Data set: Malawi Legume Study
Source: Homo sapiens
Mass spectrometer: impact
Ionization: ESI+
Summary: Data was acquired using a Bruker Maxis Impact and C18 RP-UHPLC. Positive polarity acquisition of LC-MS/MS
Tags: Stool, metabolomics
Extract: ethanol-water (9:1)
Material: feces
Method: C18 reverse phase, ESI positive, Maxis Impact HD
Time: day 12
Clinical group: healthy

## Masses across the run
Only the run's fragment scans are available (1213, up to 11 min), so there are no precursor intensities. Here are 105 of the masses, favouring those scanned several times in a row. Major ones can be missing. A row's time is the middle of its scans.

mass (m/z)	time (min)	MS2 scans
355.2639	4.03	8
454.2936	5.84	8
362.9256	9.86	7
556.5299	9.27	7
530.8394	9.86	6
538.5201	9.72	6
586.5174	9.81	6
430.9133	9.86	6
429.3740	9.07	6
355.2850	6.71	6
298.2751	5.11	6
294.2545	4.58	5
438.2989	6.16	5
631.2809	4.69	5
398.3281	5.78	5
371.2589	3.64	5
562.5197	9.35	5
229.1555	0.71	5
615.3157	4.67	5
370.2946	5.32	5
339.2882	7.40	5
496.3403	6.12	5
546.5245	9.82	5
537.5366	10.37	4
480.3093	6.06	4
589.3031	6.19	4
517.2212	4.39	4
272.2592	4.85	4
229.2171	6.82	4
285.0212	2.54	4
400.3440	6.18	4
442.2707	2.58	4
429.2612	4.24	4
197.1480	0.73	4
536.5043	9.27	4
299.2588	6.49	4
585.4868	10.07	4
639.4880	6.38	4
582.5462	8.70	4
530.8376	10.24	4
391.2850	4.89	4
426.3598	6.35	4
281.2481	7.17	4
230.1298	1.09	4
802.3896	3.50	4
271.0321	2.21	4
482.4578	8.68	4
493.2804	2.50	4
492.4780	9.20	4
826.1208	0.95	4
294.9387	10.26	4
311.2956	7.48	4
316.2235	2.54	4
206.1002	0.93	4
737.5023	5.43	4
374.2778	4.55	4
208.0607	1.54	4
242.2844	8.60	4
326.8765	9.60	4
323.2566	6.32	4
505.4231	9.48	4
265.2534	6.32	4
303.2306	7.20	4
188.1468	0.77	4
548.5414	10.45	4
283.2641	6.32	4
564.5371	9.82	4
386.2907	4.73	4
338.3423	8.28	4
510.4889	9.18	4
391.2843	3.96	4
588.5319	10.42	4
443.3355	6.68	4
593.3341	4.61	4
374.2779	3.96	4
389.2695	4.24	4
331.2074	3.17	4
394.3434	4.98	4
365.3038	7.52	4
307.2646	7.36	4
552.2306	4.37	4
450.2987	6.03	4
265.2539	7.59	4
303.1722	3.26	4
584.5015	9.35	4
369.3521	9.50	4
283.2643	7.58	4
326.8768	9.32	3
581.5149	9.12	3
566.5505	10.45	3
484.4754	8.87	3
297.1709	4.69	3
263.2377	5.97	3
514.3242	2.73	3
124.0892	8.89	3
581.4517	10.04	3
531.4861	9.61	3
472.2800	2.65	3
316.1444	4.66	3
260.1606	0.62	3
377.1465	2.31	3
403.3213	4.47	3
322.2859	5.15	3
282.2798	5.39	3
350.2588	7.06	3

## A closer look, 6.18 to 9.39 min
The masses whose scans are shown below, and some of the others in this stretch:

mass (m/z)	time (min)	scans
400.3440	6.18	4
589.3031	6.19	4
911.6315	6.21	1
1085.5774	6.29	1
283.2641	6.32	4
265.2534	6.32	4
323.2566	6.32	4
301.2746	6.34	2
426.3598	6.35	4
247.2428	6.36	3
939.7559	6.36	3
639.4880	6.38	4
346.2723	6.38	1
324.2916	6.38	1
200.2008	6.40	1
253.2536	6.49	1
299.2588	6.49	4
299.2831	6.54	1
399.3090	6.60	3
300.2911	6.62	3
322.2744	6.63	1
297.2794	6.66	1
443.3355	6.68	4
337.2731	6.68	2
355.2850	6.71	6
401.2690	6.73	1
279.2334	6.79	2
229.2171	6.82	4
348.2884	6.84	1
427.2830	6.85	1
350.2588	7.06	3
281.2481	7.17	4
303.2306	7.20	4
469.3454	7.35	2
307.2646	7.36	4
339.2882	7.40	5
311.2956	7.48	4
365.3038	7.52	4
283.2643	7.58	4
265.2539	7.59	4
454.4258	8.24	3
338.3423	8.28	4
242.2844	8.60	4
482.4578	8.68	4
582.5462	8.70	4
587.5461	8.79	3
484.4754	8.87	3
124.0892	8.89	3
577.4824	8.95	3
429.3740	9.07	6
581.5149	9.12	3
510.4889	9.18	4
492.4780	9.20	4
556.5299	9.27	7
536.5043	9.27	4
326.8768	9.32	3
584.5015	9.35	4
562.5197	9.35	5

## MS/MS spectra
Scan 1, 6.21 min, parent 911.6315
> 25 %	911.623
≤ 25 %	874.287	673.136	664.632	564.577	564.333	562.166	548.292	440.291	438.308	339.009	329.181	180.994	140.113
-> The ion is C45H92NaO16+. Another ion of the same compound would help confirm this.

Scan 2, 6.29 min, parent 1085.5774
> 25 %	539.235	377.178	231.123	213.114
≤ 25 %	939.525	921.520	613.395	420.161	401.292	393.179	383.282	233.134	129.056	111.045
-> Ion C51H89O24+, likely [M+H]+ of C51H88O24; structure open. This scan alone may not settle the call.
Peak assignments: 939.525 C49H79O17+; 921.520 C49H77O16+; 613.395 C33H57O10+; 420.161 C18H28O11+•; 401.292 C22H41O6+; 377.178 C17H29O9+; 231.123 C11H19O5+; 111.045 C6H7O2+

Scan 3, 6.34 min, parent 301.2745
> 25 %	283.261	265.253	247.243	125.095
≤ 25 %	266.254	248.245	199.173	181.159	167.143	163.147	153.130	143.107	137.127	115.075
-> The ion is C18H37O3+.

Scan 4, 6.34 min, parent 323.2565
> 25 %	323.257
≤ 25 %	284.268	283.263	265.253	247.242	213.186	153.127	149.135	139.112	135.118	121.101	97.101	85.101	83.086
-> Ion formula probably C18H36NaO3+.
Peak assignments: 323.257 precursor; 283.263 C18H35O2+ (HNaO lost); 265.253 C18H33O+; 247.242 C18H31+; 153.127 C10H17O+; 139.112 C9H15O+; 121.101 C9H13+; 97.101 C7H13+; 85.101 C6H13+; 83.086 C6H11+

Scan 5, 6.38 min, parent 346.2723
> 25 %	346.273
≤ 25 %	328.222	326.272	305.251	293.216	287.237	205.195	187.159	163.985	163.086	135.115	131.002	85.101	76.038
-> Ion formula probably C22H36NO2+. This scan alone may not settle the call.

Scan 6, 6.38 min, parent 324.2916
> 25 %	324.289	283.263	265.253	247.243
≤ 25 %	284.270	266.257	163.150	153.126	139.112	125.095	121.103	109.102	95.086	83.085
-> Ion formula probably C20H38NO2+.
Peak assignments: 324.289 precursor; 283.263 C18H35O2+ (C2H3N lost); 265.253 C18H33O+ (C2H5NO lost); 247.243 C18H31+ (C2H7NO2 lost); 139.112 C9H15O+; 125.095 C8H13O+; 95.086 C7H11+; 83.085 C6H11+

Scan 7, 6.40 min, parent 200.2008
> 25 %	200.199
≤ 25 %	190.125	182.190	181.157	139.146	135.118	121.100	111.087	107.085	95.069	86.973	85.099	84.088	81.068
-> Neutral losses: H2O to 182.190. No confident formula. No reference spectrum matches.

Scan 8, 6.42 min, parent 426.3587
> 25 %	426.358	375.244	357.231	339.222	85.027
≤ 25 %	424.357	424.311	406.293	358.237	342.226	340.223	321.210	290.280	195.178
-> The ion is C25H48NO4+. This scan alone may not settle the call. Much of the strong signal is not assigned to this ion.

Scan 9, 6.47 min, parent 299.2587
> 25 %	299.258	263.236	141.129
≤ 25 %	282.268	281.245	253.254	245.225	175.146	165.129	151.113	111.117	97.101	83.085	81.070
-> The ion is C18H35O3+.

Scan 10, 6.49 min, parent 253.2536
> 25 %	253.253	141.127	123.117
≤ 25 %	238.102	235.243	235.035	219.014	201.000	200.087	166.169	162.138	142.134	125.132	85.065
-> Ion formula probably C17H33O+.
Possible structures for C17H32O [M+H]+ (probability): Siphonarienone, CCCC(C)CC(C)CC(C)C=C(C)C(=O)CC: 0.17; CCCCCCC=CCCC(=O)CCCCCC (in silico): 0.05; other: 0.78
Peak assignments: 253.253 precursor; 235.243 C17H31+ (H2O lost); 141.127 C9H17O+; 125.132 C9H17+; 123.117 C9H15+; 85.065 C5H9O+

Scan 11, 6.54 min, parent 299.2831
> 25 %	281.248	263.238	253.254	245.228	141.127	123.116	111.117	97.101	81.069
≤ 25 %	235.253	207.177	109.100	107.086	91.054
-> By mass alone: 97.101 C7H13+, 91.054 C7H7+, 81.069 C6H9+. Often a marker: 91.054 (benzyl or tropylium); isomers are possible. No confident formula. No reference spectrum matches.

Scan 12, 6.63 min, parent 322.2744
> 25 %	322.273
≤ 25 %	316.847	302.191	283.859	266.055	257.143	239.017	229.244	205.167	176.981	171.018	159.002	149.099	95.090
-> The ion is C18H37NNaO2+. Another ion of the same compound would help confirm this.

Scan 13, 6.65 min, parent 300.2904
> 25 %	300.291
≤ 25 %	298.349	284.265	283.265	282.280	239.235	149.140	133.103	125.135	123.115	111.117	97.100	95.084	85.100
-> Ion C18H38NO2+, likely [M+H]+ of C18H37NO2; structure open.
Peak assignments: 300.291 precursor; 283.265 C18H35O2+ (NH3 lost); 282.280 C18H36NO+ (H2O lost); 111.117 C8H15+; 97.100 C7H13+; 85.100 C6H13+

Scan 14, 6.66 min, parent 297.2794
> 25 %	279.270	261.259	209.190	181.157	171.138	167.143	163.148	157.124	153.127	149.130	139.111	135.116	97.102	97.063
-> Neutral losses: 2 H2O to 261.259. Formula candidates: C19H37O2+, score 0.96. Top candidate: [M+H]+ of C19H36O2. If C19H37O2+: fragments: 279.270 C19H35O+, 261.259 C19H33+, 209.190 C14H25O+, 171.138 C10H19O2+, 167.143 C11H19O+, 163.148 C12H19+, 153.127 C10H17O+, 139.111 C9H15O+, 135.116 C10H15+, 97.102 C7H13+. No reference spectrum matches.

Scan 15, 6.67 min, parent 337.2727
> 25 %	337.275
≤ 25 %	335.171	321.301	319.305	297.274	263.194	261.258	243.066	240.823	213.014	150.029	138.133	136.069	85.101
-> The ion is C21H37O3+. This scan alone may not settle the call.

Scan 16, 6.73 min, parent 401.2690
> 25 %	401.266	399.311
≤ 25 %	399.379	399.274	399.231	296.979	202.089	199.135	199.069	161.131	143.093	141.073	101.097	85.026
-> Ion formula probably C23H38NaO4+. Another ion of the same compound would help confirm this.

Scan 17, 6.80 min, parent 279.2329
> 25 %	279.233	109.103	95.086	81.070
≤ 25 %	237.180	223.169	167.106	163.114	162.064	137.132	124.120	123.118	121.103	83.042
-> The ion is C18H31O2+.

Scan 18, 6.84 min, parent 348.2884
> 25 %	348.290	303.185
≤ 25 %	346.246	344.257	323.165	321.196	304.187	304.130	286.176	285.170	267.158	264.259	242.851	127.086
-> Ion formula probably C22H38NO2+. This scan alone may not settle the call.

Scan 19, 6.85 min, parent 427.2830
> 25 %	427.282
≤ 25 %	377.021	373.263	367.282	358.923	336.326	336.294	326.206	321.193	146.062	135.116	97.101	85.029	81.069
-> Ion formula probably C25H40NaO4+. This scan alone may not settle the call.

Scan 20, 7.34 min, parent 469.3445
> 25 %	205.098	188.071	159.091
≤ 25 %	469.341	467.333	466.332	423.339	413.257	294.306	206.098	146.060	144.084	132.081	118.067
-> Level 3: C29H44N2O3 | [M+H]+ | FA 18:1 amide of tryptophan or isomer.
Peak assignments: 469.341 precursor; 423.339 C28H43N2O+ (CH2O2 lost); 205.098 C11H13N2O2+; 188.071 C11H10NO2+; 159.091 C10H11N2+; 146.060 C9H8NO+; 132.081 C9H10N+

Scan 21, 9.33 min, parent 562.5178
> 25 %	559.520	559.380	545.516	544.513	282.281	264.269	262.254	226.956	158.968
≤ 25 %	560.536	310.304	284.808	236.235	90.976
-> Cer 36:3;O2, C36H67NO3, [M+H]+; ceramide by its class-specific fragments.
Peak assignments: 264.269 C18H34N+; 262.254 C18H32N+

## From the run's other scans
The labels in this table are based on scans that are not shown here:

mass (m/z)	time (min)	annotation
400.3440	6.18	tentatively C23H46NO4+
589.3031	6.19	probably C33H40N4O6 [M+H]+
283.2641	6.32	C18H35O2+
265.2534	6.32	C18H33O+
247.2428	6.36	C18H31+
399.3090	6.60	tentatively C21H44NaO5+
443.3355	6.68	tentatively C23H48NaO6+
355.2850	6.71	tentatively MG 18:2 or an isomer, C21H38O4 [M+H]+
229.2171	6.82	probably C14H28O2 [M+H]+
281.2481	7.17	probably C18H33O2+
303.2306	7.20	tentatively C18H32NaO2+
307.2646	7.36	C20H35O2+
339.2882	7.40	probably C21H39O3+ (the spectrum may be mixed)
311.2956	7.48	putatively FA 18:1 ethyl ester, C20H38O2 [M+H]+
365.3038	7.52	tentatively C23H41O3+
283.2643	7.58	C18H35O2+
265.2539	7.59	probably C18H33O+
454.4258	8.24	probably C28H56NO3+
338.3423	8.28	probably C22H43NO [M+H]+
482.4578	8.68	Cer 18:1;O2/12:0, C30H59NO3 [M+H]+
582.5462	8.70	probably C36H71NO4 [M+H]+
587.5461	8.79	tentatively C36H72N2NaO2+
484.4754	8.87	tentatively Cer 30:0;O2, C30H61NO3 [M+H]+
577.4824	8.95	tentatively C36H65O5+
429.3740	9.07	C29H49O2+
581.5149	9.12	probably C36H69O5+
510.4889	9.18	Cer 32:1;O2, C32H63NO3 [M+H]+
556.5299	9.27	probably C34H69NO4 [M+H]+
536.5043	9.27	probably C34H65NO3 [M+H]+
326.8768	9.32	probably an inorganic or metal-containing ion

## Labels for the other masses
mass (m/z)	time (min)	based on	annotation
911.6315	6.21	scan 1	probably C45H92NaO16+
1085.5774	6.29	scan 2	probably C51H88O24 [M+H]+
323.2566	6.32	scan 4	tentatively C18H36NaO3+
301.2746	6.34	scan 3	probably C18H37O3+
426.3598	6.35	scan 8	probably C25H48NO4+ (the spectrum may be mixed)
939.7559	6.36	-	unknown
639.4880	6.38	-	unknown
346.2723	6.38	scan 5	tentatively C22H36NO2+
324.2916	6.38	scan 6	tentatively C20H38NO2+
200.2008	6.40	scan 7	unknown
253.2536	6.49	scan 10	tentatively C17H33O+
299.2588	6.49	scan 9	probably C18H35O3+
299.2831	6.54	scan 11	unknown
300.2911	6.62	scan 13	probably C18H37NO2 [M+H]+
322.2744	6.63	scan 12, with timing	probably [M+Na]+ of the molecule that gives 300.2911 (C18H37NO2)
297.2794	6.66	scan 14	unknown
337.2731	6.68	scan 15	probably C21H37O3+
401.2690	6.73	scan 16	tentatively C23H38NaO4+
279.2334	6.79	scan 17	probably C18H31O2+
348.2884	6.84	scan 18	tentatively C22H38NO2+
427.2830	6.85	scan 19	tentatively C25H40NaO4+
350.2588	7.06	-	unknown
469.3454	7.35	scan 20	tentatively FA 18:1 amide of tryptophan or an isomer, C29H44N2O3 [M+H]+
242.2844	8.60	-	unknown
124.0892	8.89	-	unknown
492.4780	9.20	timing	probably [M+H-H2O]+ of the molecule that gives 510.4889 (Cer 32:1;O2)
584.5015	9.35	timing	probably [M+Na]+ of the molecule that gives 562.5197 (Cer 36:3;O2)
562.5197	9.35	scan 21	Cer 36:3;O2, C36H67NO3 [M+H]+

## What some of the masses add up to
- At 6.62 min, 2 masses probably come from one molecule, C18H37NO2: 300.2911 [M+H]+ and 322.2744 [M+Na]+.
- At 9.18 min, 2 masses probably come from one molecule, Cer 32:1;O2 (C32H63NO3): 510.4889 [M+H]+ and 492.4780 [M+H-H2O]+.
- At 9.35 min, 2 masses probably come from one molecule, Cer 36:3;O2 (C36H67NO3): 562.5197 [M+H]+ and 584.5015 [M+Na]+.